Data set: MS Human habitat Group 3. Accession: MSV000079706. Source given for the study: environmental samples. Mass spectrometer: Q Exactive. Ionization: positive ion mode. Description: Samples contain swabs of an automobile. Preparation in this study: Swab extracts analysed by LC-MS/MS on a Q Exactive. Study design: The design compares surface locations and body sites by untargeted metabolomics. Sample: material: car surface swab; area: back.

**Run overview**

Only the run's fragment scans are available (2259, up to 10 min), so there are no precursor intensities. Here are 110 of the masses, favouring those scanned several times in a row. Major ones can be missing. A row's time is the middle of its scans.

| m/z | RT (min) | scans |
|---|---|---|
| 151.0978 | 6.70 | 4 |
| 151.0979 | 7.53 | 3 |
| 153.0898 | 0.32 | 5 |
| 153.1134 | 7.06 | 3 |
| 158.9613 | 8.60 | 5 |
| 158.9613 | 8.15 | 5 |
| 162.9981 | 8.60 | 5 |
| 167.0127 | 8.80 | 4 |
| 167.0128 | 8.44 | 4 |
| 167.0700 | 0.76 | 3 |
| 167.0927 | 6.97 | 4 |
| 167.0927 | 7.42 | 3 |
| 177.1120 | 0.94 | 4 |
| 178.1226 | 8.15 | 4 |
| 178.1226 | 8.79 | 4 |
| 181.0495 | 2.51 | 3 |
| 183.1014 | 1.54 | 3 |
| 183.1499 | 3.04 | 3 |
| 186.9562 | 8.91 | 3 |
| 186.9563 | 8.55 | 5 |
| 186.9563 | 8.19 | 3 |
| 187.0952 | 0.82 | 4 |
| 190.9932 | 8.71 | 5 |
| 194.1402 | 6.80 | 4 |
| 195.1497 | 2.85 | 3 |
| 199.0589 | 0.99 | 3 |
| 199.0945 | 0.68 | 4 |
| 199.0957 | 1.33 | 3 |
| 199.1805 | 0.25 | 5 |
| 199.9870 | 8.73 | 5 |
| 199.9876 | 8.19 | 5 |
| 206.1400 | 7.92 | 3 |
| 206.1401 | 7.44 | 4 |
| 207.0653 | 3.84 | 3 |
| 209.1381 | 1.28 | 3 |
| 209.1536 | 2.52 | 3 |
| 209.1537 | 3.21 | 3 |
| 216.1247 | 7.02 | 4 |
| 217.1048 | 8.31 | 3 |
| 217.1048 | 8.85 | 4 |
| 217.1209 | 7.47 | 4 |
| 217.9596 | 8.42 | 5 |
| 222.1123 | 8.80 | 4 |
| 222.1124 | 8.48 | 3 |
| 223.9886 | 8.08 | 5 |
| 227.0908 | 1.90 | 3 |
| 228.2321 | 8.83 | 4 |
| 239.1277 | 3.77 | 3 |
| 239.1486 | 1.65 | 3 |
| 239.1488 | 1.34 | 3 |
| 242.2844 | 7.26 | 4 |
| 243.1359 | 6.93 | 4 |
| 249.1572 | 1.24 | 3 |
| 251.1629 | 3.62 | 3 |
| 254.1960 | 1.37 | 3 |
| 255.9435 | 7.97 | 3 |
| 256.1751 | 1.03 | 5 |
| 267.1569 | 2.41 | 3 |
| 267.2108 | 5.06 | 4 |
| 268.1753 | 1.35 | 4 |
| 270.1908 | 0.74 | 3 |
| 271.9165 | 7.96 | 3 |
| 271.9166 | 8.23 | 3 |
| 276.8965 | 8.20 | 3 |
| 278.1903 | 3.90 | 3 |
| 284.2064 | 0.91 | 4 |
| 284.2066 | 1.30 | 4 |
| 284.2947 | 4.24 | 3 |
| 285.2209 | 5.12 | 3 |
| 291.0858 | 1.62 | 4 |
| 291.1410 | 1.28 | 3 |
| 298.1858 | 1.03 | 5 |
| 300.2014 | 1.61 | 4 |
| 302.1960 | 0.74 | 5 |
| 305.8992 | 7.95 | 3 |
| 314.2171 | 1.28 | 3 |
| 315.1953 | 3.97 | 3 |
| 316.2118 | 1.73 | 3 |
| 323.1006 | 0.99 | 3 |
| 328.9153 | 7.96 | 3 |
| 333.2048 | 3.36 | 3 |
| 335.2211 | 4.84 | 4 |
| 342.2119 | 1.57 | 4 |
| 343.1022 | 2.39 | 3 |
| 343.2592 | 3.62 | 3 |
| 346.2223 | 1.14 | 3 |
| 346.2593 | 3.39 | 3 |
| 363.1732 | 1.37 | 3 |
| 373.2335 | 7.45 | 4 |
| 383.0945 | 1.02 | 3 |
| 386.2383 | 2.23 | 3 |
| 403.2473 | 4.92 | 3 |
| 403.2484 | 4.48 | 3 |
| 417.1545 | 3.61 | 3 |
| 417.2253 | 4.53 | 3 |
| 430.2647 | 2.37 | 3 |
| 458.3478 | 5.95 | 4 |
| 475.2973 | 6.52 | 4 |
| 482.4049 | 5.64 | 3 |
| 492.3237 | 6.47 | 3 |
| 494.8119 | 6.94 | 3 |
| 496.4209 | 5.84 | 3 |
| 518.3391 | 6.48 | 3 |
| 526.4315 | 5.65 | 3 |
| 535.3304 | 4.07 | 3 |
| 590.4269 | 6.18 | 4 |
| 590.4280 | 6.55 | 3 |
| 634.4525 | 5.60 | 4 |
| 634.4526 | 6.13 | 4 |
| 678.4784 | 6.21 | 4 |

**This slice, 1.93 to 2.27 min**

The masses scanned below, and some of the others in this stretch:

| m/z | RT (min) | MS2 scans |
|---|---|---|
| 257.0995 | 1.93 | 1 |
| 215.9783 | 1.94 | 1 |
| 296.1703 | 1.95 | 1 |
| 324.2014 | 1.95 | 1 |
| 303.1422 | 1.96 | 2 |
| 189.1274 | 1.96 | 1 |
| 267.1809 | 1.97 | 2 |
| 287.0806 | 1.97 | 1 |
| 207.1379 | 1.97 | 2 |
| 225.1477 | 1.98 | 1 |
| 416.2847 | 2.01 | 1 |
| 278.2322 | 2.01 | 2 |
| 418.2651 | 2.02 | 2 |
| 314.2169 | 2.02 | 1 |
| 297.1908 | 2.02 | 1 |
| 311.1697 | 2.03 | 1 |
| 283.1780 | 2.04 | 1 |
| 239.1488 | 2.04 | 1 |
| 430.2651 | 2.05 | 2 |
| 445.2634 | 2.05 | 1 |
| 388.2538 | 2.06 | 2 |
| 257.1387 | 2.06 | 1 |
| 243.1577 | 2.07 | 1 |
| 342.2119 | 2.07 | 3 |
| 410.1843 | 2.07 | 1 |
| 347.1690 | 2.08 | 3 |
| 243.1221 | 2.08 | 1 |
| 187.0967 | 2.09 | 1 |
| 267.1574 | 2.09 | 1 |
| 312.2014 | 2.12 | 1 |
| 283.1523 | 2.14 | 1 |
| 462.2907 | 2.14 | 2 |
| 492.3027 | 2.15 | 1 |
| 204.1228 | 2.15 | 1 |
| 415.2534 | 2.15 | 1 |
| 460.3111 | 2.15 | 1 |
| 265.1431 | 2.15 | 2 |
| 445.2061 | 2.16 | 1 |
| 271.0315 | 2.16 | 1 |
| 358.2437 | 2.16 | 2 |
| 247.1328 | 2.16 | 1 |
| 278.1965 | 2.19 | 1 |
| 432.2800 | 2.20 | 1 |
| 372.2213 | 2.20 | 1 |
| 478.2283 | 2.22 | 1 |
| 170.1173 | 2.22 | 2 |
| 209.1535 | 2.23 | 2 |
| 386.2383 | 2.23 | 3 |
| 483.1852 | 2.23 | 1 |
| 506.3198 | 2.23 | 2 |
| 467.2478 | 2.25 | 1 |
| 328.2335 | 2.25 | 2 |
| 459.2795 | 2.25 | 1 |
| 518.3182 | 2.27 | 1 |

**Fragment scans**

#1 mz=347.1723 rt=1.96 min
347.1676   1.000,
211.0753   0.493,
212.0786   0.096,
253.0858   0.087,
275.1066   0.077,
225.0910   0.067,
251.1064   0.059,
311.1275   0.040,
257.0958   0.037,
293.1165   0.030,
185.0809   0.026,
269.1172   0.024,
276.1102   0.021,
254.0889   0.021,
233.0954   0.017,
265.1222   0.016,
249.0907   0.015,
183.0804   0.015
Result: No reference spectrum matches. Ranked ion formulas (unconfirmed): C17H23N4O4+ 0.10.

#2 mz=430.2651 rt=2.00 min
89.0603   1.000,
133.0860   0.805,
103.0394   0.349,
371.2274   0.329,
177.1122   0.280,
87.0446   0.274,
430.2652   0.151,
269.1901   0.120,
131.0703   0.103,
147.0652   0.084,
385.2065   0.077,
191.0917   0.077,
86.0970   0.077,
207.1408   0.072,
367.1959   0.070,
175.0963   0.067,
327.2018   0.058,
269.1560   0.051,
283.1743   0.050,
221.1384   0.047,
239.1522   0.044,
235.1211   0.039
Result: Likely formula C18H36O10 ([M+NH4]+, ion C18H40NO10+).
Assigned peaks: 87.0446 C4H7O2+; 89.0603 C4H9O2+; 103.0394 C4H7O3+; 131.0703 C6H11O3+; 147.0652 C6H11O4+; 175.0963 C8H15O4+; 177.1122 C8H17O4+; 191.0917 C8H15O5+; 221.1384 C10H21O5+; 283.1743 C12H27O7+ (C6H13NO3 lost); 327.2018 C14H31O8+ (C4H9NO2 lost); 367.1959 C16H31O9+; 371.2274 C16H35O9+ (C2H5NO lost); 385.2065 C16H33O10+ (C2H7N lost); 430.2652 precursor

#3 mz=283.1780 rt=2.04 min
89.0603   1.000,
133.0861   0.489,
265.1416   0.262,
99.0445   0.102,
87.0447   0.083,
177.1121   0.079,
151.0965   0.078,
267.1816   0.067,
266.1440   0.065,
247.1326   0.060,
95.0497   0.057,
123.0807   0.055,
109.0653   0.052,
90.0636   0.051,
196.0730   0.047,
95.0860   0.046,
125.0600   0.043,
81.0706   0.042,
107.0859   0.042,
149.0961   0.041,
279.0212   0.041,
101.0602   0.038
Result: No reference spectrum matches. No formula scored well. Small ions: 123.0807 C8H11O+, 109.0653 C7H9O+, 95.0497 C6H7O+, 89.0603 C4H9O2+.

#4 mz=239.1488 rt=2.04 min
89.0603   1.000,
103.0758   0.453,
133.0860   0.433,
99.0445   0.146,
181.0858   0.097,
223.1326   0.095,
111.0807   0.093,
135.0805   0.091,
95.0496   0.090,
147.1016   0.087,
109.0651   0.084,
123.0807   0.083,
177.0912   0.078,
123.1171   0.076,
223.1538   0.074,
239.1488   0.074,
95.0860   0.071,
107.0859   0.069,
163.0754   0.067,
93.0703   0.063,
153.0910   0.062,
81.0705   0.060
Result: Likely formula C10H22O6 ([M+H]+, ion C10H23O6+).
Ranked candidates for C10H22O6 [M+H]+: pentaethylene glycol, OCCOCCOCCOCCOCCO (42%); none of these (58%)
Assigned peaks: 81.0705 C6H9+; 89.0603 C4H9O2+ (C6H14O4 lost); 93.0703 C7H9+; 95.0496 C6H7O+; 95.0860 C7H11+; 99.0445 C5H7O2+; 103.0758 C5H11O2+ (C5H12O4 lost); 107.0859 C8H11+; 109.0651 C7H9O+; 111.0807 C7H11O+; 123.0807 C8H11O+; 123.1171 C9H15+; 135.0805 C9H11O+; 147.1016 C7H15O3+ (C3H8O3 lost); 153.0910 C9H13O2+; 239.1488 precursor

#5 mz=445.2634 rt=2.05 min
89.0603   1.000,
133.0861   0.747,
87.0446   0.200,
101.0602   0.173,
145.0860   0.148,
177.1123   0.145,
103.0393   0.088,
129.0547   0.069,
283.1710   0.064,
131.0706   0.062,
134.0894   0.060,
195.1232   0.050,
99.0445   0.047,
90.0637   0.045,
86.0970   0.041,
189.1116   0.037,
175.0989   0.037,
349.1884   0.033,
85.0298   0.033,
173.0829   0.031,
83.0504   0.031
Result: Likely formula C19H40O11 ([M+H]+, ion C19H41O11+). Likely class: Glycerolipids.
Assigned peaks: 87.0446 C4H7O2+; 89.0603 C4H9O2+; 99.0445 C5H7O2+; 101.0602 C5H9O2+; 103.0393 C4H7O3+; 129.0547 C6H9O3+; 131.0706 C6H11O3+; 145.0860 C7H13O3+; 177.1123 C8H17O4+; 195.1232 C8H19O5+

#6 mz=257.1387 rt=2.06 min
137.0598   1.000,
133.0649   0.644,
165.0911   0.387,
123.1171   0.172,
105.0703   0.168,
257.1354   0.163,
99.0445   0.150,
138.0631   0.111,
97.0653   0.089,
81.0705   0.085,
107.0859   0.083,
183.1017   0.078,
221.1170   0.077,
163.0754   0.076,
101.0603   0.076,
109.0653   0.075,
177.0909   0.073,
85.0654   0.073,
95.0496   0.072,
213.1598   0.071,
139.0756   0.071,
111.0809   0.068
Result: Tentatively 2-[4-(3-Hydroxypropyl)-2-methoxyphenoxy]-1,3-propanediol, COc1cc(CCCO)ccc1OC(CO)CO (C13H20O5, [M+H]+).
Ranked candidates for C13H20O5 [M+H]+: 2-[4-(3-Hydroxypropyl)-2-methoxyphenoxy]-1,3-propanediol, COc1cc(CCCO)ccc1OC(CO)CO (57%); none of these (43%)
Assigned peaks: 81.0705 C6H9+ (C7H12O5 lost); 85.0654 C5H9O+ (C8H12O4 lost); 95.0496 C6H7O+ (C7H14O4 lost); 97.0653 C6H9O+ (C7H12O4 lost); 99.0445 C5H7O2+ (C8H14O3 lost); 101.0603 C5H9O2+ (C8H12O3 lost); 105.0703 C8H9+ (C5H12O5 lost); 107.0859 C8H11+ (C5H10O5 lost); 109.0653 C7H9O+ (C6H12O4 lost); 111.0809 C7H11O+ (C6H10O4 lost); 123.1171 C9H15+ (C4H6O5 lost); 133.0649 C9H9O+; 137.0598 C8H9O2+ (C5H12O3 lost); 139.0756 C8H11O2+ (C5H10O3 lost); 163.0754 C10H11O2+; 165.0911 C10H13O2+ (C3H8O3 lost); 177.0909 C11H13O2+; 183.1017 C10H15O3+ (C3H6O2 lost); 221.1170 C13H17O3+ (2 H2O lost)

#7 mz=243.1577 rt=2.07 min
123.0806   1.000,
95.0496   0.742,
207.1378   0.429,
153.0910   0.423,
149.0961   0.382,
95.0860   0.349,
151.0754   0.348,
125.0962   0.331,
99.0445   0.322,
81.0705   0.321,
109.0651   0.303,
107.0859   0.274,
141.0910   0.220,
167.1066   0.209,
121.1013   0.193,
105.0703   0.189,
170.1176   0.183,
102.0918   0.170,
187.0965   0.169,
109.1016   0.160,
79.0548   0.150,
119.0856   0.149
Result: Likely formula C13H22O4 ([M+H]+, ion C13H23O4+).
Assigned peaks: 79.0548 C6H7+ (C7H16O4 lost); 81.0705 C6H9+ (C7H14O4 lost); 95.0496 C6H7O+ (C7H16O3 lost); 95.0860 C7H11+ (C6H12O4 lost); 99.0445 C5H7O2+ (C8H16O2 lost); 105.0703 C8H9+; 107.0859 C8H11+ (C5H12O4 lost); 109.0651 C7H9O+ (C6H14O3 lost); 109.1016 C8H13+ (C5H10O4 lost); 119.0856 C9H11+; 121.1013 C9H13+ (C4H10O4 lost); 123.0806 C8H11O+ (C5H12O3 lost); 125.0962 C8H13O+ (C5H10O3 lost); 141.0910 C8H13O2+ (C5H10O2 lost); 149.0961 C10H13O+; 153.0910 C9H13O2+ (C4H10O2 lost); 167.1066 C10H15O2+ (C3H8O2 lost); 187.0965 C9H15O4+ (C4H8 lost); 207.1378 C13H19O2+ (2 H2O lost)

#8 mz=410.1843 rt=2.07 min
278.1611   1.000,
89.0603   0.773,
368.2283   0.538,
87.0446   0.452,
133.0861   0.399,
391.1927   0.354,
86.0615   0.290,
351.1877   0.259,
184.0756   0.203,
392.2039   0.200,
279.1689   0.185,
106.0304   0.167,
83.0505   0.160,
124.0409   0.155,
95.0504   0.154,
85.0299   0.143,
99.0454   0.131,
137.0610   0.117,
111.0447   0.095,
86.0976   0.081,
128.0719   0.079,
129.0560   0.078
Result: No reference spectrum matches. No formula scored well. Small ions: 111.0447 C6H7O2+, 89.0603 C4H9O2+, 87.0446 C4H7O2+.

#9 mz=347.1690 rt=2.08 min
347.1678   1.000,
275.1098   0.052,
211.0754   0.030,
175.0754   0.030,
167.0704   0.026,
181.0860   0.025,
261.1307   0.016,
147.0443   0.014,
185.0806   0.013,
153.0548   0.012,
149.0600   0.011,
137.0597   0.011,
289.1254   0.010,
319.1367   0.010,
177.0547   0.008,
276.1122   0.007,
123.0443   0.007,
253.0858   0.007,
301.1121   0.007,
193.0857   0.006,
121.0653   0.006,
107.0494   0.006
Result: Likely formula C14H28O8 ([M+Na]+, ion C14H28NaO8+). Another ion of the same compound would help confirm this.
Assigned peaks: 107.0494 C7H7O+; 121.0653 C8H9O+; 123.0443 C7H7O2+; 137.0597 C8H9O2+; 147.0443 C9H7O2+; 149.0600 C9H9O2+; 153.0548 C8H9O3+; 167.0704 C9H11O3+; 175.0754 C11H11O2+; 177.0547 C10H9O3+; 181.0860 C10H13O3+; 185.0806 C9H13O4+; 193.0857 C11H13O3+; 261.1307 C10H22NaO6+ (C4H6O2 lost); 275.1098 C10H20NaO7+ (C4H8O lost); 289.1254 C11H22NaO7+ (C3H6O lost); 319.1367 C12H24NaO8+ (C2H4 lost); 347.1678 precursor

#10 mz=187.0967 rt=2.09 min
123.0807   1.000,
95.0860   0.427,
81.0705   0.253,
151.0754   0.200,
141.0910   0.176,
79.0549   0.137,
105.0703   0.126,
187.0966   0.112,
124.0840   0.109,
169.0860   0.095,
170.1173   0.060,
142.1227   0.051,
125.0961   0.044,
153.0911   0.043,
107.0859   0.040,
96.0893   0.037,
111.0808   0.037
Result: Ion formula C9H15O4+; adduct and structure open.
Assigned peaks: 79.0549 C6H7+ (C3H8O4 lost); 81.0705 C6H9+ (C3H6O4 lost); 95.0860 C7H11+ (C2H4O4 lost); 105.0703 C8H9+; 123.0807 C8H11O+ (CH2O2 + H2O lost); 125.0961 C8H13O+ (CH2O3 lost); 141.0910 C8H13O2+ (CH2O2 lost); 151.0754 C9H11O2+ (2 H2O lost); 169.0860 C9H13O3+ (H2O lost); 187.0966 precursor

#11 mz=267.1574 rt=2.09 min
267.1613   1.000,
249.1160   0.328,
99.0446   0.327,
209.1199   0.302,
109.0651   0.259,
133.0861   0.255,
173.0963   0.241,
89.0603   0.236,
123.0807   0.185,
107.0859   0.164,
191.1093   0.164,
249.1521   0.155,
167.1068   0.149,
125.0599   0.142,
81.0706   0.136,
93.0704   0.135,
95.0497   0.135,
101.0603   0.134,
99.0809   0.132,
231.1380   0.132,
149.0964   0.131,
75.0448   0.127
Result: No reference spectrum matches. No formula scored well. Small ions: 109.0651 C7H9O+, 101.0603 C5H9O2+, 99.0809 C6H11O+, 99.0446 C5H7O2+, 89.0603 C4H9O2+, 81.0706 C6H9+, 75.0448 C3H7O2+.

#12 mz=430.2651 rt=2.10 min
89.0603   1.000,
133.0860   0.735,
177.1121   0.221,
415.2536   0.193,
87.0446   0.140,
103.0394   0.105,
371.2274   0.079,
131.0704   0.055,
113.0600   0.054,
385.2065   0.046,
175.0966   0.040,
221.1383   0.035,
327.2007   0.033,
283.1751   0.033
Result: Likely formula C18H36O10 ([M+NH4]+, ion C18H40NO10+).
Assigned peaks: 87.0446 C4H7O2+; 89.0603 C4H9O2+; 103.0394 C4H7O3+; 113.0600 C6H9O2+; 131.0704 C6H11O3+; 175.0966 C8H15O4+; 177.1121 C8H17O4+; 371.2274 C16H35O9+ (C2H5NO lost); 385.2065 C16H33O10+ (C2H7N lost)

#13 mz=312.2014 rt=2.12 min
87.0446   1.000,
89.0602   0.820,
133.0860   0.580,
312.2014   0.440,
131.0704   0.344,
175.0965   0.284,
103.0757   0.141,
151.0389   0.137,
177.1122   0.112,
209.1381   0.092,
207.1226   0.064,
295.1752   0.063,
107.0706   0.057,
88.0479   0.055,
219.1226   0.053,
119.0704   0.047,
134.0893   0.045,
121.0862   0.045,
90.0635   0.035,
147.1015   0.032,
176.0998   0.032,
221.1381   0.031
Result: Likely formula C13H26O7 ([M+NH4]+, ion C13H30NO7+).
Ranked candidates for C13H26O7 [M+NH4]+: COCCOCCOCCOCCOCCC(=O)OC (29%); OCCOCCOCCOCCOCCOCC1CO1 (4%); COCCOCCOCCOCCOCCOCC=O (4%); none of these (63%)
Assigned peaks: 87.0446 C4H7O2+; 89.0602 C4H9O2+; 103.0757 C5H11O2+; 107.0706 C4H11O3+; 119.0704 C5H11O3+ (C8H19NO4 lost); 121.0862 C5H13O3+ (C8H17NO4 lost); 131.0704 C6H11O3+; 151.0389 C8H7O3+; 177.1122 C8H17O4+ (C5H13NO3 lost); 207.1226 C9H19O5+ (C4H11NO2 lost); 209.1381 C9H21O5+ (C4H9NO2 lost); 219.1226 C10H19O5+; 295.1752 C13H27O7+ (NH3 lost); 312.2014 precursor

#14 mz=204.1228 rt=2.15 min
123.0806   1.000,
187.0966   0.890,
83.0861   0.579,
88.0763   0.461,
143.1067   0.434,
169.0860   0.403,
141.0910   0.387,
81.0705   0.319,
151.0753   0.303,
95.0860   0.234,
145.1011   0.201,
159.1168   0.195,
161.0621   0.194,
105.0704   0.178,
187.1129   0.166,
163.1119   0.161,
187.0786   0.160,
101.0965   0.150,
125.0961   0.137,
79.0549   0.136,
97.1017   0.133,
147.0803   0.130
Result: Ion formula C9H18NO4+; adduct and structure open.
Assigned peaks: 79.0549 C6H7+; 81.0705 C6H9+ (C3H9NO4 lost); 83.0861 C6H11+ (C3H7NO4 lost); 95.0860 C7H11+ (C2H7NO4 lost); 97.1017 C7H13+ (C2H5NO4 lost); 101.0965 C6H13O+ (C3H5NO3 lost); 105.0704 C8H9+; 123.0806 C8H11O+; 125.0961 C8H13O+ (CH5NO3 lost); 141.0910 C8H13O2+ (CH5NO2 lost); 143.1067 C8H15O2+ (CH3NO2 lost); 151.0753 C9H11O2+ (2 H2O + NH3 lost); 169.0860 C9H13O3+ (H2O + NH3 lost); 187.0966 C9H15O4+ (NH3 lost)

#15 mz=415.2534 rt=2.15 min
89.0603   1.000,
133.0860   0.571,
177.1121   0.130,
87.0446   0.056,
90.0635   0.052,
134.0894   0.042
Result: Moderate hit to Nonaethylene glycol, OCCOCCOCCOCCOCCOCCOCCOCCOCCO; C18H38O10 as [M+H]+. The formula is firmer than the structure. Belongs to Organooxygen compounds.
Assigned peaks: 87.0446 C4H7O2+; 89.0603 C4H9O2+; 177.1121 C8H17O4+

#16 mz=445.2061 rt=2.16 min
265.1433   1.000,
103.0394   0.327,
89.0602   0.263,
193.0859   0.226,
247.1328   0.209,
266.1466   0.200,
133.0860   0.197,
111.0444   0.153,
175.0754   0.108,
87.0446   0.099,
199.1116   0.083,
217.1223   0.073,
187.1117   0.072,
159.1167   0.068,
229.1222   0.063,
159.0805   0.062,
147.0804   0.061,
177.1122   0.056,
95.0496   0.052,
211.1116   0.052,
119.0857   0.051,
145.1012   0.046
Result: Level 3: C21H32O10 | [M+H]+ | C1(O)C(O)C(CO)OC(OC2CC3(C)COC(C)(C2)C3(O)C=CC(C)=CC(=O)O)C1O or isomer. Compound class: Lipids and lipid-like molecules / Prenol lipids.
Assigned peaks: 95.0496 C6H7O+; 111.0444 C6H7O2+; 119.0857 C9H11+; 145.1012 C11H13+; 147.0804 C10H11O+; 159.0805 C11H11O+; 159.1167 C12H15+; 175.0754 C11H11O2+; 187.1117 C13H15O+; 193.0859 C11H13O3+; 199.1116 C14H15O+; 211.1116 C15H15O+; 217.1223 C14H17O2+; 229.1222 C15H17O2+; 247.1328 C15H19O3+ (C6H14O7 lost); 265.1433 C15H21O4+ (C6H12O6 lost)

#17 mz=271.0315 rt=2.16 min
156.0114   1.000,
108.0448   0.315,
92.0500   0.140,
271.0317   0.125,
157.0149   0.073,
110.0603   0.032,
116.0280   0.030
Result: Level 2: sulfamethizole | C9H10N4O2S2 | [M+H]+ | O=S(=O)(Nc1nnc(C)s1)c1ccc(N)cc1.
Assigned peaks: 92.0500 C6H6N+ (C3H5N3O2S2 lost); 108.0448 C6H6NO+ (C3H5N3OS2 lost); 116.0280 C3H6N3S+ (C6H5NO2S lost); 156.0114 C6H6NO2S+ (C3H5N3S lost); 271.0317 precursor

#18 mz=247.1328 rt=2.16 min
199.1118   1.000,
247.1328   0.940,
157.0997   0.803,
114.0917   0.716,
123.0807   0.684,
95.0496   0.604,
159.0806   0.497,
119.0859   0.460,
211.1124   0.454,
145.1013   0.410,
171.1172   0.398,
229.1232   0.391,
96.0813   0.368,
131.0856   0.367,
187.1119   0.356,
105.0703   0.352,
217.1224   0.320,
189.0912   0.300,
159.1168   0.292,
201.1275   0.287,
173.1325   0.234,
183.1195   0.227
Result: Ion formula C15H19O3+; adduct and structure open.
Assigned peaks: 95.0496 C6H7O+ (C9H12O2 lost); 105.0703 C8H9+ (C7H10O3 lost); 119.0859 C9H11+ (C6H8O3 lost); 123.0807 C8H11O+ (C7H8O2 lost); 131.0856 C10H11+ (C5H8O3 lost); 145.1013 C11H13+ (C4H6O3 lost); 159.0806 C11H11O+ (C4H8O2 lost); 159.1168 C12H15+ (C3H4O3 lost); 171.1172 C13H15+ (C2H4O3 lost); 173.1325 C13H17+ (C2H2O3 lost); 187.1119 C13H15O+ (C2H4O2 lost); 189.0912 C12H13O2+ (C3H6O lost); 199.1118 C14H15O+ (CH4O2 lost); 201.1275 C14H17O+ (CH2O2 lost); 211.1124 C15H15O+ (2 H2O lost); 217.1224 C14H17O2+ (CH2O lost); 229.1232 C15H17O2+ (H2O lost); 247.1328 precursor

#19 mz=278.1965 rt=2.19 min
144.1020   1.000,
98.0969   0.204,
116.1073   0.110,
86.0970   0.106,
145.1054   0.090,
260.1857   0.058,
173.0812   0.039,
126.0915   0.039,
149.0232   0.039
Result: Tentative composition C13H28NO5+. Another ion of the same compound would help confirm this.
Assigned peaks: 86.0970 C5H12N+ (C8H16O5 lost); 98.0969 C6H12N+ (C7H16O5 lost); 116.1073 C6H14NO+ (C7H14O4 lost); 144.1020 C7H14NO2+ (C6H14O3 lost); 260.1857 C13H26NO4+ (H2O lost)

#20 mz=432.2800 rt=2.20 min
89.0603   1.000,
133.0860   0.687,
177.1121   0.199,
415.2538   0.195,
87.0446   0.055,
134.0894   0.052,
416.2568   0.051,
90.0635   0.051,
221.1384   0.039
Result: Comes out with scan 15, and the two masses fit one molecule, C18H38O10, as [M+H]+ there and [M+NH4]+ here. Likely Nonaethylene glycol, OCCOCCOCCOCCOCCOCCOCCOCCOCCO (C18H38O10, [M+NH4]+). Likely class: Organooxygen compounds.
Ranked candidates for C18H38O10 [M+NH4]+: Nonaethylene glycol, OCCOCCOCCOCCOCCOCCOCCOCCOCCO (88%); none of these (12%)
Assigned peaks: 87.0446 C4H7O2+; 89.0603 C4H9O2+; 177.1121 C8H17O4+; 415.2538 C18H39O10+ (NH3 lost)

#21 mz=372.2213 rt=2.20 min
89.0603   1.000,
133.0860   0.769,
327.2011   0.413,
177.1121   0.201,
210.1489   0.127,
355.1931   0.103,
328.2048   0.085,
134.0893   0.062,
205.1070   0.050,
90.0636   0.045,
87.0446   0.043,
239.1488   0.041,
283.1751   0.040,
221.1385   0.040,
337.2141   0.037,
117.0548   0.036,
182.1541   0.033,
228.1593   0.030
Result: Likely formula C15H30O9 ([M+NH4]+, ion C15H34NO9+). Likely class: Carboxylic acids and derivatives.
Ranked candidates for C15H30O9 [M+NH4]+: O=C(O)CCOCCOCCOCCOCCOCCOCCO (43%); COC(=O)COCCOCCOCCOCCOCCOCCO (9%); none of these (48%)
Assigned peaks: 87.0446 C4H7O2+; 89.0603 C4H9O2+; 177.1121 C8H17O4+ (C7H17NO5 lost); 210.1489 C12H20NO2+; 239.1488 C10H23O6+ (C5H11NO3 lost); 283.1751 C12H27O7+ (C3H7NO2 lost); 327.2011 C14H31O8+ (CH3NO lost)

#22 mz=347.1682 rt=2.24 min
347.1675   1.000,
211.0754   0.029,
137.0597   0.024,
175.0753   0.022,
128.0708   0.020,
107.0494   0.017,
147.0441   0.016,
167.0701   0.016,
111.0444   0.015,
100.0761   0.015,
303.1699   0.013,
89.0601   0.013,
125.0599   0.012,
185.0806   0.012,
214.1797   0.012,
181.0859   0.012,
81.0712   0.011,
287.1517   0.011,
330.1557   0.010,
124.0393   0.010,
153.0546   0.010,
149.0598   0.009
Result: Ion formula C14H28NaO8+; adduct and structure open. Another ion of the same compound would help confirm this.

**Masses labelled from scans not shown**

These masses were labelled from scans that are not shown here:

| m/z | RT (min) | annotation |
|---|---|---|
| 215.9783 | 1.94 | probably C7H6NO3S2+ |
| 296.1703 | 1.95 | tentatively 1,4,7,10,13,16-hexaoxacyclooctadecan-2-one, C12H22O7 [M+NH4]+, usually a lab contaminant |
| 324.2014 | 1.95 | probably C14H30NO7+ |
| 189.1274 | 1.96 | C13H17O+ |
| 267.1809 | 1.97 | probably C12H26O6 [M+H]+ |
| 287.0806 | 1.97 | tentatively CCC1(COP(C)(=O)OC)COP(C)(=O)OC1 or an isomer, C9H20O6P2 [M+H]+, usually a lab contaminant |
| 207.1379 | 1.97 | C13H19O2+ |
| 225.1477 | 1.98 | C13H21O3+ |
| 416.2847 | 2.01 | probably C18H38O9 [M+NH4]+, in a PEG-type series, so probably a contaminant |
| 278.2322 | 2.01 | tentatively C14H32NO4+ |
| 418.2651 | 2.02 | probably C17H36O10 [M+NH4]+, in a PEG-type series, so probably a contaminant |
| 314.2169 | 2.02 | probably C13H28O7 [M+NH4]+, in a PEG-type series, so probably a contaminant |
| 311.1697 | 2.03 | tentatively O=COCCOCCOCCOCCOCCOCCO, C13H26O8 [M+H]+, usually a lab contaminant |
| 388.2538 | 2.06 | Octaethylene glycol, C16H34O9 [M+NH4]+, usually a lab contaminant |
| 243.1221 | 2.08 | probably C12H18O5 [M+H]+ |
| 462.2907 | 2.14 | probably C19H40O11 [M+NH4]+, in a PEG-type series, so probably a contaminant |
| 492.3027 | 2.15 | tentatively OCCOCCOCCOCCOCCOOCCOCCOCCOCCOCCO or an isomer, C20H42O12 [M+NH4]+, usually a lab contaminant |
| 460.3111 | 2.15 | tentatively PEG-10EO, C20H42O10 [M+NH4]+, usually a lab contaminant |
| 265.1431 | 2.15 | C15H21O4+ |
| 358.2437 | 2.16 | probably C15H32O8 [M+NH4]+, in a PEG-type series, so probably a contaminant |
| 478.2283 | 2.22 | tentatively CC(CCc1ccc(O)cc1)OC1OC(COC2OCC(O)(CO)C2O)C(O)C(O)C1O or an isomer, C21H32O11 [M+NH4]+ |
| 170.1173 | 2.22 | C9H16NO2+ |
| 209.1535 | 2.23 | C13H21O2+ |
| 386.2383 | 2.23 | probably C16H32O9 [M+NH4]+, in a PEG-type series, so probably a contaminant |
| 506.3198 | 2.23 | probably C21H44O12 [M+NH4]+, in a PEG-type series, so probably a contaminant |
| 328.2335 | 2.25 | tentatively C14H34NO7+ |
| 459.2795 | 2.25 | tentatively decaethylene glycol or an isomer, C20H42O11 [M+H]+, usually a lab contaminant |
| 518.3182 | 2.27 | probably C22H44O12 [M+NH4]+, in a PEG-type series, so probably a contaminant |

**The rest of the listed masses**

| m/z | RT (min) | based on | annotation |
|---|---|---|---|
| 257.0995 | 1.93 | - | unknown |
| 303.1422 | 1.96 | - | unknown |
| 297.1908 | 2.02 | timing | probably [M+H]+ of the molecule that gives 314.2169 (C13H28O7), in a PEG-type series, so probably a contaminant |
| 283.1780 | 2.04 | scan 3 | unknown |
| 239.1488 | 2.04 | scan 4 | probably C10H22O6 [M+H]+ |
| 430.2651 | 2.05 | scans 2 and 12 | probably C18H36O10 [M+NH4]+, in a PEG-type series, so probably a contaminant |
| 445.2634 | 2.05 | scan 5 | probably C19H40O11 [M+H]+ |
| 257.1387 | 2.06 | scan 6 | tentatively 2-[4-(3-Hydroxypropyl)-2-methoxyphenoxy]-1,3-propanediol, C13H20O5 [M+H]+ |
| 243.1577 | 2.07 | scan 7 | probably C13H22O4 [M+H]+ |
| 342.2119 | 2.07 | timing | probably [M+NH4]+ of the molecule that gives 347.1690 (C14H28O8) |
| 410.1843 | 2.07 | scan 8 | unknown |
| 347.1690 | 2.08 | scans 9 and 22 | probably C14H28O8 [M+Na]+ |
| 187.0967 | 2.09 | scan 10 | C9H15O4+ |
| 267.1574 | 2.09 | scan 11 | unknown |
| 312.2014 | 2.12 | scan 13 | probably C13H26O7 [M+NH4]+ |
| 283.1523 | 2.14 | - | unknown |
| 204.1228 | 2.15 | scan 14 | C9H18NO4+ |
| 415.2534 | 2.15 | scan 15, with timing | probably [M+H]+ of the molecule that gives 432.2800 (likely Nonaethylene glycol), usually a lab contaminant |
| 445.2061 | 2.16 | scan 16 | tentatively CC(C=CC1(O)C2(C)COC1(C)CC(OC1OC(CO)C(O)C(O)C1O)C2)=CC(=O)O or an isomer, C21H32O10 [M+H]+ |
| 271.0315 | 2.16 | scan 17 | putatively sulfamethizole, C9H10N4O2S2 [M+H]+, often an added standard |
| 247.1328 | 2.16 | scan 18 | C15H19O3+ |
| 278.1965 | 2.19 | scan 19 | tentatively C13H28NO5+ |
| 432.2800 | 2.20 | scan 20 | likely Nonaethylene glycol, C18H38O10 [M+NH4]+, usually a lab contaminant |
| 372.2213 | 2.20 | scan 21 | probably C15H30O9 [M+NH4]+, in a PEG-type series, so probably a contaminant |
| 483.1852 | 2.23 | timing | probably [M+Na]+ of the molecule that gives 478.2283 (C21H32O11) |
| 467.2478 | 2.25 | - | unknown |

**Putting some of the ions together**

- At 2.02 min, 2 masses probably come from one molecule, C13H28O7, in a PEG-type series, so probably a contaminant: 314.2169 [M+NH4]+ and 297.1908 [M+H]+.
- At 2.08 min, 2 masses probably come from one molecule, C14H28O8: 347.1690 [M+Na]+ and 342.2119 [M+NH4]+.
- At 2.20 min, 2 masses probably come from one molecule, likely Nonaethylene glycol (C18H38O10), usually a lab contaminant: 432.2800 [M+NH4]+ and 415.2534 [M+H]+.
- At 2.22 min, 2 masses probably come from one molecule, tentatively CC(CCc1ccc(O)cc1)OC1OC(COC2OCC(O)(CO)C2O)C(O)C(O)C1O or an isomer (C21H32O11): 478.2283 [M+NH4]+ and 483.1852 [M+Na]+.